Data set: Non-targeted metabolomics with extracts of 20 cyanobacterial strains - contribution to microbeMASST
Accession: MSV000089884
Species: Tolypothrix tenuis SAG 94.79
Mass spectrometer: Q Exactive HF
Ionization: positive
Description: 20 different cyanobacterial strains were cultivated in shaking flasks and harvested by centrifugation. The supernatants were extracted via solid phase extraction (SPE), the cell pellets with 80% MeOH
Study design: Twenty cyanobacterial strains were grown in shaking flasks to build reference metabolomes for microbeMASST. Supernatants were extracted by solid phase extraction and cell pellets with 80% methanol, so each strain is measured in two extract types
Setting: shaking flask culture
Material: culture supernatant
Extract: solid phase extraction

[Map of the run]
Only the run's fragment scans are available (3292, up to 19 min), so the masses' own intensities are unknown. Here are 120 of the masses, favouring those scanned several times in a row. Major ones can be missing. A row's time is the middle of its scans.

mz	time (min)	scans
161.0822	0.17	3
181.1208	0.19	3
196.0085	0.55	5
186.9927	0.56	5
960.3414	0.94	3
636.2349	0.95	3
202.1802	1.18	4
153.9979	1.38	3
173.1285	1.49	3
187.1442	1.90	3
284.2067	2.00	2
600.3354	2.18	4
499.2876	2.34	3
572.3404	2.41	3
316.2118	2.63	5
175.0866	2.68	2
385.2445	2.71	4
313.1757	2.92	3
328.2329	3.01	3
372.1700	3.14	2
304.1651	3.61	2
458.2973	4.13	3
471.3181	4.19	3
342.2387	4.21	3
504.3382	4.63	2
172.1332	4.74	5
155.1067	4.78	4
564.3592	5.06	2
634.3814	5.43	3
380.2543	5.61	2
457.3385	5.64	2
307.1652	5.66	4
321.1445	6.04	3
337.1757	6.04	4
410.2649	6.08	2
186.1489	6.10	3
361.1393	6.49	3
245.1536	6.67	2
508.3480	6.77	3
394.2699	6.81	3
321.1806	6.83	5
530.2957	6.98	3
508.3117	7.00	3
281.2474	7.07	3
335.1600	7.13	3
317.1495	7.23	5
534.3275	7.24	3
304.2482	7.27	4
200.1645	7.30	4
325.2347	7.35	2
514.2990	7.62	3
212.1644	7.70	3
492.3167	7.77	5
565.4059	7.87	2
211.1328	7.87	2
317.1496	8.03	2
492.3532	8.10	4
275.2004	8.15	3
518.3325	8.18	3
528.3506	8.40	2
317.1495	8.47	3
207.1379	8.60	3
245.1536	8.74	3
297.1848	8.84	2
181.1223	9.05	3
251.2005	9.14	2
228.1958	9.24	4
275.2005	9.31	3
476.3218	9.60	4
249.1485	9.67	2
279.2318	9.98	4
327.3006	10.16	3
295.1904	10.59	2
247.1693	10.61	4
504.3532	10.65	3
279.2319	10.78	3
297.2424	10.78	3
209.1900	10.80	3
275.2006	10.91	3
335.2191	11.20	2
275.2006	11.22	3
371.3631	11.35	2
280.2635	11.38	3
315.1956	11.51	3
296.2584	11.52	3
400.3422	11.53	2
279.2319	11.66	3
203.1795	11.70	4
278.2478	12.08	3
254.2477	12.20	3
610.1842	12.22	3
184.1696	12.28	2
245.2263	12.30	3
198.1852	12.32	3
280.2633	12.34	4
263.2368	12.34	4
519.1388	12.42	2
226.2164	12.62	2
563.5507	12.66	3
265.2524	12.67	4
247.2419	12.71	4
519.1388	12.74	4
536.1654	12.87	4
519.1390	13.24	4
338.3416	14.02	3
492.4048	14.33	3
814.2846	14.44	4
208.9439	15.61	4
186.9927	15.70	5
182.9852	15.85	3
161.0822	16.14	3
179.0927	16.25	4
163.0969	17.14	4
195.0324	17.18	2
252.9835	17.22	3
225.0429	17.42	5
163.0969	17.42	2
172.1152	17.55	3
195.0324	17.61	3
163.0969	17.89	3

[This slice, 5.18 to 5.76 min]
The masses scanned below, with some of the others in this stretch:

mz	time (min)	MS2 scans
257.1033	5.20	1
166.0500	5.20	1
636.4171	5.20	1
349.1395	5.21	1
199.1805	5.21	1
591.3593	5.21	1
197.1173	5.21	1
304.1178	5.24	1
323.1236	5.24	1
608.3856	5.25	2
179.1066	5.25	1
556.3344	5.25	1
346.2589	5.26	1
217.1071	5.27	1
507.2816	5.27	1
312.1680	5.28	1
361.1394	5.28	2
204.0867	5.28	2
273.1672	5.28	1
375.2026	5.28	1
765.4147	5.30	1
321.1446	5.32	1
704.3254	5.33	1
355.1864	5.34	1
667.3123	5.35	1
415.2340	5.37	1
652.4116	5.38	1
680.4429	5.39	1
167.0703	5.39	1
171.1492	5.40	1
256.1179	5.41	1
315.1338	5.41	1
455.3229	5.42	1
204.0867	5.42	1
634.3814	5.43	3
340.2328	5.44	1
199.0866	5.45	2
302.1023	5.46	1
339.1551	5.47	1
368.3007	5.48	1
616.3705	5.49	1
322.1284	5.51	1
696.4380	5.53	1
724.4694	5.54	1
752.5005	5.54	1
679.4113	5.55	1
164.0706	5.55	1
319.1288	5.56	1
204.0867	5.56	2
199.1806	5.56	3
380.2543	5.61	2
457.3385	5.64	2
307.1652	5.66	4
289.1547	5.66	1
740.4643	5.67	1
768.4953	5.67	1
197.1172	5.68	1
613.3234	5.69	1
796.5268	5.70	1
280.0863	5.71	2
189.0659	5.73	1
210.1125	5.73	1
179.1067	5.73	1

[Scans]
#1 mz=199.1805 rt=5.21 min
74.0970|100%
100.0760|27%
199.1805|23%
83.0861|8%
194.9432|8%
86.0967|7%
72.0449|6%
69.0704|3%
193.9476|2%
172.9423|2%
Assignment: Ion formula C11H23N2O+; adduct and structure open.
Fragment ions: 72.0449 C3H6NO+; 74.0970 C4H12N+; 83.0861 C6H11+; 86.0967 C5H12N+; 100.0760 C5H10NO+ (C6H13N lost); 199.1805 C11H23N2O+ (precursor)

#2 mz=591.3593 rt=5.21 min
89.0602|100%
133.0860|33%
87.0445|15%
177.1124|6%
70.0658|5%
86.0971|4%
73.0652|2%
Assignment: HO-PEG13-OH, OCCOCCOCCOCCOCCOCCOCCOCCOCCOCCOCCOCCOCCO; C26H54O14, [M+H]+. No standard was run. Likely class: Organooxygen compounds.
Chance of each structure for C26H54O14 [M+H]+: HO-PEG13-OH, OCCOCCOCCOCCOCCOCCOCCOCCOCCOCCOCCOCCOCCO (0.96); other (0.04)
Fragment ions: 87.0445 C4H7O2+; 89.0602 C4H9O2+; 133.0860 C6H13O3+; 177.1124 C8H17O4+

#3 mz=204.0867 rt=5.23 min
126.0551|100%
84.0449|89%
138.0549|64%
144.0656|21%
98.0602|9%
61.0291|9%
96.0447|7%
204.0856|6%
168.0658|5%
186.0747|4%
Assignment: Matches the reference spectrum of N-acetylglucosamine. Formula C8H15NO6, ion [M+H-H2O]+, structure CC(O)=NC1C(O)OC(CO)C(O)C1O. Belongs to Organic oxygen compounds > Organooxygen compounds.
Fragment ions: 61.0291 C2H5O2+; 84.0449 C4H6NO+; 96.0447 C5H6NO+; 98.0602 C5H8NO+; 126.0551 C6H8NO2+ (C2H6O3 lost); 138.0549 C7H8NO2+; 144.0656 C6H10NO3+ (C2H4O2 lost); 168.0658 C8H10NO3+ (2 H2O lost); 204.0856 C8H14NO5+ (precursor)

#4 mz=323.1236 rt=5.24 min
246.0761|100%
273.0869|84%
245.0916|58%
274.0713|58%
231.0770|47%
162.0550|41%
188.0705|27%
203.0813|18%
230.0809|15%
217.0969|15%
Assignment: Ion formula probably C15H19N2O6+.
Fragment ions: 162.0550 C9H8NO2+; 188.0705 C11H10NO2+; 203.0813 C11H11N2O2+; 217.0969 C12H13N2O2+; 230.0809 C13H12NO3+ (C2H7NO3 lost); 231.0770 C12H11N2O3+ (C3H8O3 lost); 246.0761 C13H12NO4+ (C2H7NO2 lost); 273.0869 C14H13N2O4+; 274.0713 C14H12NO5+

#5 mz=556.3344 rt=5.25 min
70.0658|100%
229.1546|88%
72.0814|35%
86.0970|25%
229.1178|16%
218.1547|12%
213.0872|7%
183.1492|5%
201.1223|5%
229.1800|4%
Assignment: Ion formula probably C26H46N5O8+.
Fragment ions: 70.0658 C4H8N+; 72.0814 C4H10N+; 86.0970 C5H12N+; 183.1492 C10H19N2O+; 213.0872 C9H13N2O4+; 218.1547 C14H20NO+; 229.1546 C11H21N2O3+; 229.1800 C13H25O3+

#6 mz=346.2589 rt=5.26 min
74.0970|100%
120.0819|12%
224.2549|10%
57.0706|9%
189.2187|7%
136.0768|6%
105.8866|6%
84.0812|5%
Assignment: Ion formula probably C18H36NO5+.
Fragment ions: 57.0706 C4H9+; 74.0970 C4H12N+; 84.0812 C5H10N+; 120.0819 C8H10N+; 136.0768 C8H10NO+

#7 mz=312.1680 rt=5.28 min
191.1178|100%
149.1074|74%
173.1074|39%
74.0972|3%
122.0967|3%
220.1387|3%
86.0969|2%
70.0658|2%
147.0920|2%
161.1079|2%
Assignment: Small ions: 173.1074 C11H13N2+, 149.1074 C9H13N2+.

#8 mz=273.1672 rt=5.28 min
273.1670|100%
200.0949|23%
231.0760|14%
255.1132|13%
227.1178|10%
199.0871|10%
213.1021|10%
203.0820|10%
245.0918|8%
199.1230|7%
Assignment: No annotation.

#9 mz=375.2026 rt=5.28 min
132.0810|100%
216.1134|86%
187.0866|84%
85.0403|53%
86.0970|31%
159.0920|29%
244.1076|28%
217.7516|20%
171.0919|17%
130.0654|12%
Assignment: [M+H]+ of C19H26N4O4; a weak lead is CC(C)CC(NC(=O)C(Cc1c[nH]c2ccccc12)NC(=O)CN)C(=O)O or something close to it.
Chance of each structure for C19H26N4O4 [M+H]+: CC(C)CC(NC(=O)C(Cc1c[nH]c2ccccc12)NC(=O)CN)C(=O)O (0.06); CCC(C)C(NC(=O)C(Cc1c[nH]c2ccccc12)NC(=O)CN)C(=O)O (0.06); other (0.88)
Fragment ions: 85.0403 C3H5N2O+; 86.0970 C5H12N+; 130.0654 C9H8N+; 132.0810 C9H10N+; 159.0920 C10H11N2+; 171.0919 C11H11N2+; 187.0866 C11H11N2O+; 216.1134 C12H14N3O+; 244.1076 C13H14N3O2+

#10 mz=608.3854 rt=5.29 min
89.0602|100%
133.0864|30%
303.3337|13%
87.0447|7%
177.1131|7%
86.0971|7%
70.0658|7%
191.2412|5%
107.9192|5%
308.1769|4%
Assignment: Comes out with scan 2, and the two masses fit one molecule, C26H54O14, as [M+H]+ there and [M+NH4]+ here. HO-PEG13-OH, OCCOCCOCCOCCOCCOCCOCCOCCOCCOCCOCCOCCOCCO; C26H54O14, [M+NH4]+. No standard was run.
Chance of each structure for C26H54O14 [M+NH4]+: HO-PEG13-OH, OCCOCCOCCOCCOCCOCCOCCOCCOCCOCCOCCOCCOCCO (0.94); other (0.06)
Fragment ions: 87.0447 C4H7O2+; 89.0602 C4H9O2+; 133.0864 C6H13O3+; 177.1131 C8H17O4+

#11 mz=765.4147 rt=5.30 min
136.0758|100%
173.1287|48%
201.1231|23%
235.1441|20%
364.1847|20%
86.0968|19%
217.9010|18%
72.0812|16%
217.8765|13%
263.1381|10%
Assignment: Small ions: 173.1287 C8H17N2O2+, 136.0758 C8H10NO+, 86.0968 C5H12N+, 72.0812 C4H10N+.

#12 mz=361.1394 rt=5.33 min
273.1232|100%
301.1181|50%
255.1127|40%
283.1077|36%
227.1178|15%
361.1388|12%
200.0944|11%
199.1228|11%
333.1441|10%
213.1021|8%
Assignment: Likely formula C18H20N2O6 ([M+H]+, ion C18H21N2O6+).
Chance of each structure for C18H20N2O6 [M+H]+: CC1=C(CCC(=O)O)C(=Cc2[nH]c(C=O)c(C)c2CCC(=O)O)NC1=O (in silico) (0.09); Cc1c(-c2[nH]c(C=O)c(CCC(=O)O)c2C)[nH]c(C=O)c1CCC(=O)O (in silico) (0.03); Cc1c(C=O)[nH]c(-c2[nH]c(C=O)c(C)c2CCC(=O)O)c1CCC(=O)O (in silico) (0.03); other (0.85)
Fragment ions: 199.1228 C13H15N2+; 200.0944 C12H12N2O+•; 213.1021 C13H13N2O+; 227.1178 C14H15N2O+; 255.1127 C15H15N2O2+; 273.1232 C15H17N2O3+ (C3H4O3 lost); 283.1077 C16H15N2O3+ (C2H6O3 lost); 301.1181 C16H17N2O4+ (C2H4O2 lost); 361.1388 C18H21N2O6+ (precursor)

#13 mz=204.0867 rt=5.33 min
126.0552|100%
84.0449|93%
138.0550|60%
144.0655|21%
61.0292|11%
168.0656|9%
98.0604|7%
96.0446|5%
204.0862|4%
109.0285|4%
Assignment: Level 2: N-acetylglucosamine | C8H15NO6 | [M+H-H2O]+ | CC(O)=NC1C(O)OC(CO)C(O)C1O. Belongs to Organic oxygen compounds / Organooxygen compounds.
Fragment ions: 61.0292 C2H5O2+; 84.0449 C4H6NO+; 96.0446 C5H6NO+; 98.0604 C5H8NO+; 109.0285 C6H5O2+; 126.0552 C6H8NO2+ (C2H6O3 lost); 138.0550 C7H8NO2+; 144.0655 C6H10NO3+ (C2H4O2 lost); 168.0656 C8H10NO3+ (2 H2O lost); 204.0862 C8H14NO5+ (precursor)

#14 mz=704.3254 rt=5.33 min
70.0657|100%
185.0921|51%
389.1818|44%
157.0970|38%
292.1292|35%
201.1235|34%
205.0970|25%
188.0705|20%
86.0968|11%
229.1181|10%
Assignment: Small ions: 157.0970 C7H13N2O2+, 86.0968 C5H12N+, 70.0657 C4H8N+.

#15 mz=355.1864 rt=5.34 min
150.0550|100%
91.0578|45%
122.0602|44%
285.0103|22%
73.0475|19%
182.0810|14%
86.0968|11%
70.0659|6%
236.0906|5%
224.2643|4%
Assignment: Ion formula probably C17H27N2O6+. The call may need more than this one scan.
Chance of each structure for C17H26N2O6 [M+H]+: CC(C)CC1C(=O)N2CCCC2C2(O)OC(C(=O)O)(C(C)C)C(=O)N12 (0.34); other (0.66)
Fragment ions: 70.0659 C4H8N+; 86.0968 C5H12N+; 122.0602 C7H8NO+; 150.0550 C8H8NO2+; 182.0810 C9H12NO3+

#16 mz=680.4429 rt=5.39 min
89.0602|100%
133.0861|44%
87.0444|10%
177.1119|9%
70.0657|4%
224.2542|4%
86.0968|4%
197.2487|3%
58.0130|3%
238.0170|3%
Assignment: Likely formula C30H62O15 ([M+NH4]+, ion C30H66NO15+). Likely class: Organooxygen compounds.
Chance of each structure for C30H62O15 [M+NH4]+: CCOCCOCCOCCOCCOCCOCCOCCOCCOCCOCCOCCOCCOCCOCCO (0.43); OCCOCCOCCOCCOCCOCCOCCCCOCCOCCOCCOCCOCCOCCOCCO (0.17); other (0.40)
Fragment ions: 87.0444 C4H7O2+; 89.0602 C4H9O2+; 133.0861 C6H13O3+; 177.1119 C8H17O4+

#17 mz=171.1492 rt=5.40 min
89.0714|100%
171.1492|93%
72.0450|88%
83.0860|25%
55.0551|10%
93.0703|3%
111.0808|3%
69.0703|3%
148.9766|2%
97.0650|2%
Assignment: Likely formula C9H18N2O ([M+H]+, ion C9H19N2O+).
Chance of each structure for C9H18N2O [M+H]+: 3-Cyclohexyl-1,1-dimethylurea, CN(C)C(=O)NC1CCCCC1 (0.28); other (0.72)
Fragment ions: 55.0551 C4H7+; 72.0450 C3H6NO+ (C6H13N lost); 83.0860 C6H11+ (C3H8N2O lost); 89.0714 C3H9N2O+ (C6H10 lost); 171.1492 C9H19N2O+ (precursor)

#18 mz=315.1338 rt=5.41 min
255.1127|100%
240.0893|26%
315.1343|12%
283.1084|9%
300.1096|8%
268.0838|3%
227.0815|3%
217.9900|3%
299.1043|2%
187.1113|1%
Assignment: Likely DMCM, CCc1c(C(=O)OC)ncc2[nH]c3cc(OC)c(OC)cc3c12 (C17H18N2O4, [M+H]+). Likely class: Indoles and derivatives.
Chance of each structure for C17H18N2O4 [M+H]+: DMCM, CCc1c(C(=O)OC)ncc2[nH]c3cc(OC)c(OC)cc3c12 (0.89); other (0.11)
Fragment ions: 240.0893 C14H12N2O2+•; 255.1127 C15H15N2O2+ (C2H4O2 lost); 283.1084 C16H15N2O3+ (CH4O lost); 315.1343 C17H19N2O4+ (precursor)

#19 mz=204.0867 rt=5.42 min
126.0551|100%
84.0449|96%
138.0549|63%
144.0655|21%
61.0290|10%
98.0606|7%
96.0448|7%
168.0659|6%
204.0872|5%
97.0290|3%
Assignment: [M+H-H2O]+ of N-acetylglucosamine (C8H15NO6); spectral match. C1(CO)OC(O)C(N=C(C)O)C(O)C1O. (Organic oxygen compounds > Organooxygen compounds).
Fragment ions: 61.0290 C2H5O2+; 84.0449 C4H6NO+; 96.0448 C5H6NO+; 97.0290 C5H5O2+; 98.0606 C5H8NO+; 126.0551 C6H8NO2+ (C2H6O3 lost); 138.0549 C7H8NO2+; 144.0655 C6H10NO3+ (C2H4O2 lost); 168.0659 C8H10NO3+ (2 H2O lost); 204.0872 C8H14NO5+ (precursor)

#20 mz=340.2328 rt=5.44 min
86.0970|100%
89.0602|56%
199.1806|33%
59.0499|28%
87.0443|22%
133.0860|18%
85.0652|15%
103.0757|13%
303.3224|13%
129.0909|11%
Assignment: Ion formula C15H34NO7+; adduct and structure open. A better scan would help confirm this.
Fragment ions: 59.0499 C3H7O+; 85.0652 C5H9O+; 87.0443 C4H7O2+; 89.0602 C4H9O2+; 103.0757 C5H11O2+; 129.0909 C7H13O2+; 133.0860 C6H13O3+

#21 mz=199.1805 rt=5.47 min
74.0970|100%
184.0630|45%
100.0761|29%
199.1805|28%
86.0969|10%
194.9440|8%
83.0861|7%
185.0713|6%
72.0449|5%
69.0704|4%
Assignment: Likely formula C11H22N2O ([M+H]+, ion C11H23N2O+). Likely class: Organic carbonic acids and derivatives.
Chance of each structure for C11H22N2O [M+H]+: 3-cyclohexyl-1,1-diethylurea, CCN(CC)C(=O)NC1CCCCC1 (0.20); other (0.80)
Fragment ions: 69.0704 C5H9+; 72.0449 C3H6NO+; 74.0970 C4H12N+; 83.0861 C6H11+; 86.0969 C5H12N+; 100.0761 C5H10NO+ (C6H13N lost); 199.1805 C11H23N2O+ (precursor)

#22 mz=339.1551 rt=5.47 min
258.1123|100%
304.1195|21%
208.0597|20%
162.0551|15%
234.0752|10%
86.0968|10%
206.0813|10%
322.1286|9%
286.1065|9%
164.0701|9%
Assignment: Ion formula probably C16H23N2O6+.
Fragment ions: 86.0968 C5H12N+; 162.0551 C9H8NO2+; 164.0701 C9H10NO2+; 206.0813 C11H12NO3+; 258.1123 C15H16NO3+; 304.1195 C16H18NO5+ (H2O + NH3 lost); 322.1286 C16H20NO6+ (NH3 lost)

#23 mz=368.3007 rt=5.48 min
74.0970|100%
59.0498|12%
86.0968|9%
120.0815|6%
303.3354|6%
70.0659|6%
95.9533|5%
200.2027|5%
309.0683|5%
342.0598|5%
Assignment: Small ions: 120.0815 C8H10N+, 86.0968 C5H12N+, 74.0970 C4H12N+.

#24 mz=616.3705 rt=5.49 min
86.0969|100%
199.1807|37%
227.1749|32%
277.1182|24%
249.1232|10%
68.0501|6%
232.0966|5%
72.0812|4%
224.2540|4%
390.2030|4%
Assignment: Ion formula probably C32H50N5O7+. Another ion of the same compound would help confirm this.
Fragment ions: 68.0501 C4H6N+; 72.0812 C4H10N+; 86.0969 C5H12N+; 199.1807 C11H23N2O+; 232.0966 C13H14NO3+; 249.1232 C13H17N2O3+; 277.1182 C14H17N2O4+

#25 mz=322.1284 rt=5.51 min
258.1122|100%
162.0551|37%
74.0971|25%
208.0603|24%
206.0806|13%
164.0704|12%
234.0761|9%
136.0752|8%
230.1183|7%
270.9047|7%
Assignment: Ion formula probably C16H20NO6+.
Fragment ions: 74.0971 C4H12N+; 136.0752 C8H10NO+; 162.0551 C9H8NO2+; 164.0704 C9H10NO2+; 208.0603 C10H10NO4+; 230.1183 C14H16NO2+ (C2H4O4 lost); 234.0761 C12H12NO4+ (C4H8O2 lost); 258.1122 C15H16NO3+ (CH2O2 + H2O lost)

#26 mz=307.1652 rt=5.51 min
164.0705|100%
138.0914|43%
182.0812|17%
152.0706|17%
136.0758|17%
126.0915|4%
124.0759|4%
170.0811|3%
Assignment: Ion formula C16H23N2O4+; adduct and structure open.
Fragment ions: 126.0915 C7H12NO+; 136.0758 C8H10NO+; 138.0914 C8H12NO+; 152.0706 C8H10NO2+; 164.0705 C9H10NO2+; 182.0812 C9H12NO3+

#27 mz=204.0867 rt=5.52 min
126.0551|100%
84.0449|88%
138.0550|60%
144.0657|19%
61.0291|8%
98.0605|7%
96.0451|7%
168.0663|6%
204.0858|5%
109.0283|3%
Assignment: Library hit: N-acetylglucosamine; C8H15NO6; [M+H-H2O]+; CC(O)=NC1C(O)OC(CO)C(O)C1O. Compound class: Organic oxygen compounds > Organooxygen compounds.
Fragment ions: 61.0291 C2H5O2+; 84.0449 C4H6NO+; 96.0451 C5H6NO+; 98.0605 C5H8NO+; 109.0283 C6H5O2+; 126.0551 C6H8NO2+ (C2H6O3 lost); 138.0550 C7H8NO2+; 144.0657 C6H10NO3+ (C2H4O2 lost); 168.0663 C8H10NO3+ (2 H2O lost); 204.0858 C8H14NO5+ (precursor)

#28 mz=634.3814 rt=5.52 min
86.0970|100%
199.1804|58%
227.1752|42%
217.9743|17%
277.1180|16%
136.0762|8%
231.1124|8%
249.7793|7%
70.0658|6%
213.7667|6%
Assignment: Likely formula C32H51N5O8 ([M+H]+, ion C32H52N5O8+).
Fragment ions: 70.0658 C4H8N+; 86.0970 C5H12N+; 136.0762 C8H10NO+; 199.1804 C11H23N2O+; 227.1752 C12H23N2O2+; 231.1124 C13H15N2O2+; 277.1180 C14H17N2O4+

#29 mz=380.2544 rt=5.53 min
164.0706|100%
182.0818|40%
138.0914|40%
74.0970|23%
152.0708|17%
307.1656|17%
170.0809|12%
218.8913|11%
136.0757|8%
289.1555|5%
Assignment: Ion formula probably C20H34N3O4+.
Chance of each structure for C20H33N3O4 [M+H]+: Celiprolol, CCN(CC)C(=O)Nc1ccc(OCC(O)CNC(C)(C)C)c(C(C)=O)c1 (0.22); other (0.78)
Fragment ions: 74.0970 C4H12N+; 136.0757 C8H10NO+; 138.0914 C8H12NO+; 152.0708 C8H10NO2+; 164.0706 C9H10NO2+; 170.0809 C8H12NO3+; 182.0818 C9H12NO3+; 307.1656 C16H23N2O4+ (C4H11N lost)

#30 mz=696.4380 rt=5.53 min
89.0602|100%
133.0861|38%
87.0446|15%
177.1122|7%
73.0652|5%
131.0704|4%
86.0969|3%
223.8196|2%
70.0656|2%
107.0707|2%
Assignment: Likely HO-PEG15-OH, OCCOCCOCCOCCOCCOCCOCCOCCOCCOCCOCCOCCOCCOCCOCCO (C30H62O16, [M+NH4]+). Likely class: Organooxygen compounds.
Chance of each structure for C30H62O16 [M+NH4]+: HO-PEG15-OH, OCCOCCOCCOCCOCCOCCOCCOCCOCCOCCOCCOCCOCCOCCOCCO (0.89); other (0.11)
Fragment ions: 73.0652 C4H9O+; 87.0446 C4H7O2+; 89.0602 C4H9O2+; 133.0861 C6H13O3+; 177.1122 C8H17O4+

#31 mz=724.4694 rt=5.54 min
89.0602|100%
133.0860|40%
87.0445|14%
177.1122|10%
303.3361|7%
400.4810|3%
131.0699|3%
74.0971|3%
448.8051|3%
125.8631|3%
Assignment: Ion formula probably C32H70NO16+.
Chance of each structure for C32H66O16 [M+NH4]+: OCCOCCOCCOCCOCCOCCOCCOCCCCOCCOCCOCCOCCOCCOCCOCCO (in silico) (0.11); CCOCCOCCOCCOCCOCCOCCOCCOCCOCCOCCOCCOCCOCCOCCOCCO (0.04); other (0.85)
Fragment ions: 87.0445 C4H7O2+; 89.0602 C4H9O2+; 133.0860 C6H13O3+; 177.1122 C8H17O4+

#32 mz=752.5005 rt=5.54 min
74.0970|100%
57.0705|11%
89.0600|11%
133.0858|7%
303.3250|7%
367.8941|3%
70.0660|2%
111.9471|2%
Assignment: Formula candidates: C45H71NO6P+, score 0.11. Small ions: 133.0858 C6H13O3+, 89.0600 C4H9O2+, 74.0970 C4H12N+.

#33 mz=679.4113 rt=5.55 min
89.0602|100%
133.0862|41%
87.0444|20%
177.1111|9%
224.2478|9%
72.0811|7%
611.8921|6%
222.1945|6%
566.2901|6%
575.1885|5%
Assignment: Comes out with scan 30, and the two masses fit one molecule, C30H62O16, as [M+NH4]+ there and [M+H]+ here. [M+H]+ of C30H62O16; best candidate, uncertain: HO-PEG15-OH, OCCOCCOCCOCCOCCOCCOCCOCCOCCOCCOCCOCCOCCOCCOCCO. Another ion of the same compound would help confirm this.
Fragment ions: 87.0444 C4H7O2+; 89.0602 C4H9O2+; 133.0862 C6H13O3+

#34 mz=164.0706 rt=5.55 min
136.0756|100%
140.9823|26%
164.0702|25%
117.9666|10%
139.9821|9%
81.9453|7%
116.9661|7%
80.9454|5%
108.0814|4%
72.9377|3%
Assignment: Ion formula C9H10NO2+; adduct and structure open.
Fragment ions: 136.0756 C8H10NO+ (CO lost); 164.0702 C9H10NO2+ (precursor)

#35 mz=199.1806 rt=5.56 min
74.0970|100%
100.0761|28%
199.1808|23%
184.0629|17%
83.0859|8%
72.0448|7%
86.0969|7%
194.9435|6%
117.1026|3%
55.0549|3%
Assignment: Ion formula C11H23N2O+; adduct and structure open. Likely class: Organic carbonic acids and derivatives.
Fragment ions: 72.0448 C3H6NO+; 74.0970 C4H12N+; 83.0859 C6H11+; 86.0969 C5H12N+; 100.0761 C5H10NO+ (C6H13N lost); 199.1808 C11H23N2O+ (precursor)

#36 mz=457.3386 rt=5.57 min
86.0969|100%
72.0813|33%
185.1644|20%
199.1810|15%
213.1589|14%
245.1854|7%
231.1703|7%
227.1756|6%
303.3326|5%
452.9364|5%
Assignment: Likely formula C23H44N4O5 ([M+H]+, ion C23H45N4O5+).
Fragment ions: 72.0813 C4H10N+; 86.0969 C5H12N+; 185.1644 C10H21N2O+; 199.1810 C11H23N2O+; 227.1756 C12H23N2O2+; 231.1703 C11H23N2O3+

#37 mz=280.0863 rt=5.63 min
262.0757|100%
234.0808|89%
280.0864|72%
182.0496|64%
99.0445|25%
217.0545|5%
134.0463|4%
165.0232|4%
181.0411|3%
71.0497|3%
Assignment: Likely formula C11H13N5O2S ([M+H]+, ion C11H14N5O2S+). Likely class: Imidazopyrimidines.
Chance of each structure for C11H13N5O2S [M+H]+: CSc1nc(NCC=C(C)C(=O)O)c2[nH]cnc2n1 (in silico) (0.22); other (0.78)
Fragment ions: 99.0445 C5H7O2+; 182.0496 C6H8N5S+ (C5H6O2 lost); 217.0545 C10H9N4S+ (CH5NO2 lost); 234.0808 C10H12N5S+ (CH2O2 lost); 262.0757 C11H12N5OS+ (H2O lost); 280.0864 C11H14N5O2S+ (precursor)

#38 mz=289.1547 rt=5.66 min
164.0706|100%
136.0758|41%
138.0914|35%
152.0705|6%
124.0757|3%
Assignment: Ion formula C16H21N2O3+; adduct and structure open.
Fragment ions: 136.0758 C8H10NO+; 138.0914 C8H12NO+; 152.0705 C8H10NO2+; 164.0706 C9H10NO2+

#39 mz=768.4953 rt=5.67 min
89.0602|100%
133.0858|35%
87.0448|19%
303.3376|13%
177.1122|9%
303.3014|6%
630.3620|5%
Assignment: Likely formula C34H70O17 ([M+NH4]+, ion C34H74NO17+). Likely class: Organooxygen compounds.
Chance of each structure for C34H70O17 [M+NH4]+: CCOCCOCCOCCOCCOCCOCCOCCOCCOCCOCCOCCOCCOCCOCCOCCOCCO (in silico) (0.14); other (0.86)
Fragment ions: 87.0448 C4H7O2+; 89.0602 C4H9O2+; 133.0858 C6H13O3+; 177.1122 C8H17O4+

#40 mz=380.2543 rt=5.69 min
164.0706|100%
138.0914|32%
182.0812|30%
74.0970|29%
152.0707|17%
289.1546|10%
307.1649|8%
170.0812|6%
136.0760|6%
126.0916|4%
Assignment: Ion formula probably C20H34N3O4+.
Chance of each structure for C20H33N3O4 [M+H]+: Celiprolol, CCN(CC)C(=O)Nc1ccc(OCC(O)CNC(C)(C)C)c(C(C)=O)c1 (0.22); other (0.78)
Fragment ions: 74.0970 C4H12N+; 126.0916 C7H12NO+; 136.0760 C8H10NO+; 138.0914 C8H12NO+; 152.0707 C8H10NO2+; 164.0706 C9H10NO2+; 170.0812 C8H12NO3+; 182.0812 C9H12NO3+; 307.1649 C16H23N2O4+ (C4H11N lost)

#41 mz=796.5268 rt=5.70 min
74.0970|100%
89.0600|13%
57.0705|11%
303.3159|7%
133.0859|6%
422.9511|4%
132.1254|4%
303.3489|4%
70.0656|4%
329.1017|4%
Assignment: Small ions: 133.0859 C6H13O3+, 89.0600 C4H9O2+, 74.0970 C4H12N+.

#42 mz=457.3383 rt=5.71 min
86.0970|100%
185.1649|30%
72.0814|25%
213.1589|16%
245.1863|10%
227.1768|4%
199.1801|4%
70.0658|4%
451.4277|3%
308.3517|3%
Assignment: Likely formula C23H44N4O5 ([M+H]+, ion C23H45N4O5+).
Fragment ions: 72.0814 C4H10N+; 86.0970 C5H12N+; 185.1649 C10H21N2O+; 227.1768 C12H23N2O2+; 245.1863 C12H25N2O3+

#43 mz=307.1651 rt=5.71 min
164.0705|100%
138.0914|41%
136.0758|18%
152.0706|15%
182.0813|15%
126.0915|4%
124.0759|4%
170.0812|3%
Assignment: Ion formula C16H23N2O4+; adduct and structure open.
Fragment ions: 126.0915 C7H12NO+; 136.0758 C8H10NO+; 138.0914 C8H12NO+; 152.0706 C8H10NO2+; 164.0705 C9H10NO2+; 182.0813 C9H12NO3+

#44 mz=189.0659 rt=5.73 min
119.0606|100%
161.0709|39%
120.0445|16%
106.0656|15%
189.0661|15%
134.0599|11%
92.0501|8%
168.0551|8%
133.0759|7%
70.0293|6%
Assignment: Ion formula C10H9N2O2+; adduct and structure open.
Fragment ions: 70.0293 C3H4NO+; 92.0501 C6H6N+ (C4H3NO2 lost); 106.0656 C7H8N+ (C3HNO2 lost); 119.0606 C7H7N2+ (C3H2O2 lost); 120.0445 C7H6NO+ (C3H3NO lost); 133.0759 C8H9N2+ (C2O2 lost); 134.0599 C8H8NO+ (C2HNO lost); 161.0709 C9H9N2O+ (CO lost); 189.0661 C10H9N2O2+ (precursor)

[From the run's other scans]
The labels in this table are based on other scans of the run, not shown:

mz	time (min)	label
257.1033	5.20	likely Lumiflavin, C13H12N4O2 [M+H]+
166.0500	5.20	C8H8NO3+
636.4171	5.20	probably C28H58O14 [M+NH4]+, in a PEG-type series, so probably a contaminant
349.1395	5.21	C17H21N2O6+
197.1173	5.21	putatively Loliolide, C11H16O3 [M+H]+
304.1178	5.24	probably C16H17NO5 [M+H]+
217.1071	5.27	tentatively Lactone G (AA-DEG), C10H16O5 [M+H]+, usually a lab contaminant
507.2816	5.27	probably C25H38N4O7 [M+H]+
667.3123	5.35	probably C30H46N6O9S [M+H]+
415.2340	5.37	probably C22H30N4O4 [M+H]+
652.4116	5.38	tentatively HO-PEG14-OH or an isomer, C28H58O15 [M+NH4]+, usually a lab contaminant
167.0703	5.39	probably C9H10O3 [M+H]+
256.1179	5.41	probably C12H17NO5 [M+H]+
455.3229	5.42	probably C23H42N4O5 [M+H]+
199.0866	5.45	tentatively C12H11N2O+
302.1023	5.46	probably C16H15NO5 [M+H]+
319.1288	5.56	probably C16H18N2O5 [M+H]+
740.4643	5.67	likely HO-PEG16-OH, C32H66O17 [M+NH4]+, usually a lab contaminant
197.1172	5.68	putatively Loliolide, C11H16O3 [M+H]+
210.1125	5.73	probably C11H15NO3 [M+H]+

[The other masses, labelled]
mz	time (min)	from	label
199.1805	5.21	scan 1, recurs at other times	C11H23N2O+ (perhaps background, or a peak's tail)
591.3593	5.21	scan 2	HO-PEG13-OH, C26H54O14 [M+H]+, usually a lab contaminant
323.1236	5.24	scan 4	tentatively C15H19N2O6+
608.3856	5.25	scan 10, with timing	probably [M+NH4]+ of the molecule that gives 591.3593 (HO-PEG13-OH), usually a lab contaminant
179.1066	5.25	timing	probably [M+H-H2O]+ of the molecule that gives 197.1173 (putatively Loliolide)
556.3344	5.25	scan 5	tentatively C26H46N5O8+
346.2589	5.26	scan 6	tentatively C18H36NO5+
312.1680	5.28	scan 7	unknown
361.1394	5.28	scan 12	probably C18H20N2O6 [M+H]+
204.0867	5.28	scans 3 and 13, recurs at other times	putatively N-acetylglucosamine, C8H15NO6 [M+H-H2O]+ (perhaps background, or a peak's tail)
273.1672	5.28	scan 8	unknown
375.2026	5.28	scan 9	tentatively CC(C)CC(NC(=O)C(Cc1c[nH]c2ccccc12)NC(=O)CN)C(=O)O or an isomer, C19H26N4O4 [M+H]+
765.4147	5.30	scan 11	unknown
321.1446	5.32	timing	probably [M+NH4]+ of the molecule that gives 304.1178 (C16H17NO5)
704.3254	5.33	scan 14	unknown
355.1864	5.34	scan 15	tentatively C17H27N2O6+
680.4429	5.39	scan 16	probably C30H62O15 [M+NH4]+, in a PEG-type series, so probably a contaminant
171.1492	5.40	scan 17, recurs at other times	probably C9H18N2O [M+H]+ (perhaps background, or a peak's tail)
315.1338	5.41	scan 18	likely DMCM, C17H18N2O4 [M+H]+
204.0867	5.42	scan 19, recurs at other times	putatively N-acetylglucosamine, C8H15NO6 [M+H-H2O]+ (perhaps background, or a peak's tail)
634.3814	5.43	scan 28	probably C32H51N5O8 [M+H]+
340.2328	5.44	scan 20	probably C15H34NO7+
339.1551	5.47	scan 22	tentatively C16H23N2O6+
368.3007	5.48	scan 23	unknown
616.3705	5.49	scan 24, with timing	probably [M+H-H2O]+ of the molecule that gives 634.3814 (C32H51N5O8)
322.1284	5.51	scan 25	tentatively C16H20NO6+
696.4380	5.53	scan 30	likely HO-PEG15-OH, C30H62O16 [M+NH4]+, usually a lab contaminant
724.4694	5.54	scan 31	tentatively C32H70NO16+, in a PEG-type series, so probably a contaminant
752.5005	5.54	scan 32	unknown
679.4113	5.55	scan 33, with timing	probably [M+H]+ of the molecule that gives 696.4380 (likely HO-PEG15-OH), usually a lab contaminant
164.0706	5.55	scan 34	C9H10NO2+
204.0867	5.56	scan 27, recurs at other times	putatively N-acetylglucosamine, C8H15NO6 [M+H-H2O]+ (perhaps background, or a peak's tail)
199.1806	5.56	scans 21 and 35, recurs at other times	probably C11H22N2O [M+H]+ (perhaps background, or a peak's tail)
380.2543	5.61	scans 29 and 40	tentatively C20H34N3O4+
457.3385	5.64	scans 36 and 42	probably C23H44N4O5 [M+H]+
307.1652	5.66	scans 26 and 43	C16H23N2O4+
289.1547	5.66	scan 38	C16H21N2O3+
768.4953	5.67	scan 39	probably C34H70O17 [M+NH4]+, in a PEG-type series, so probably a contaminant
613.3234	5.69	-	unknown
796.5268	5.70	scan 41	unknown
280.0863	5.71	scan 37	probably C11H13N5O2S [M+H]+
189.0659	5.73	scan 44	C10H9N2O2+
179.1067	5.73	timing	probably [M+H-H2O]+ of the molecule that gives 197.1172 (putatively Loliolide)

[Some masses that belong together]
- At 5.21 min, 2 masses probably come from one molecule, HO-PEG13-OH (C26H54O14), usually a lab contaminant: 591.3593 [M+H]+ and 608.3856 [M+NH4]+.
- At 5.21 min, 2 masses probably come from one molecule, putatively Loliolide (C11H16O3): 197.1173 [M+H]+ and 179.1066 [M+H-H2O]+.
- At 5.24 min, 2 masses probably come from one molecule, C16H17NO5: 304.1178 [M+H]+ and 321.1446 [M+NH4]+.
- At 5.43 min, 2 masses probably come from one molecule, C32H51N5O8: 634.3814 [M+H]+ and 616.3705 [M+H-H2O]+.
- At 5.53 min, 2 masses probably come from one molecule, likely HO-PEG15-OH (C30H62O16), usually a lab contaminant: 696.4380 [M+NH4]+ and 679.4113 [M+H]+.
- At 5.68 min, 2 masses probably come from one molecule, putatively Loliolide (C11H16O3): 197.1172 [M+H]+ and 179.1067 [M+H-H2O]+.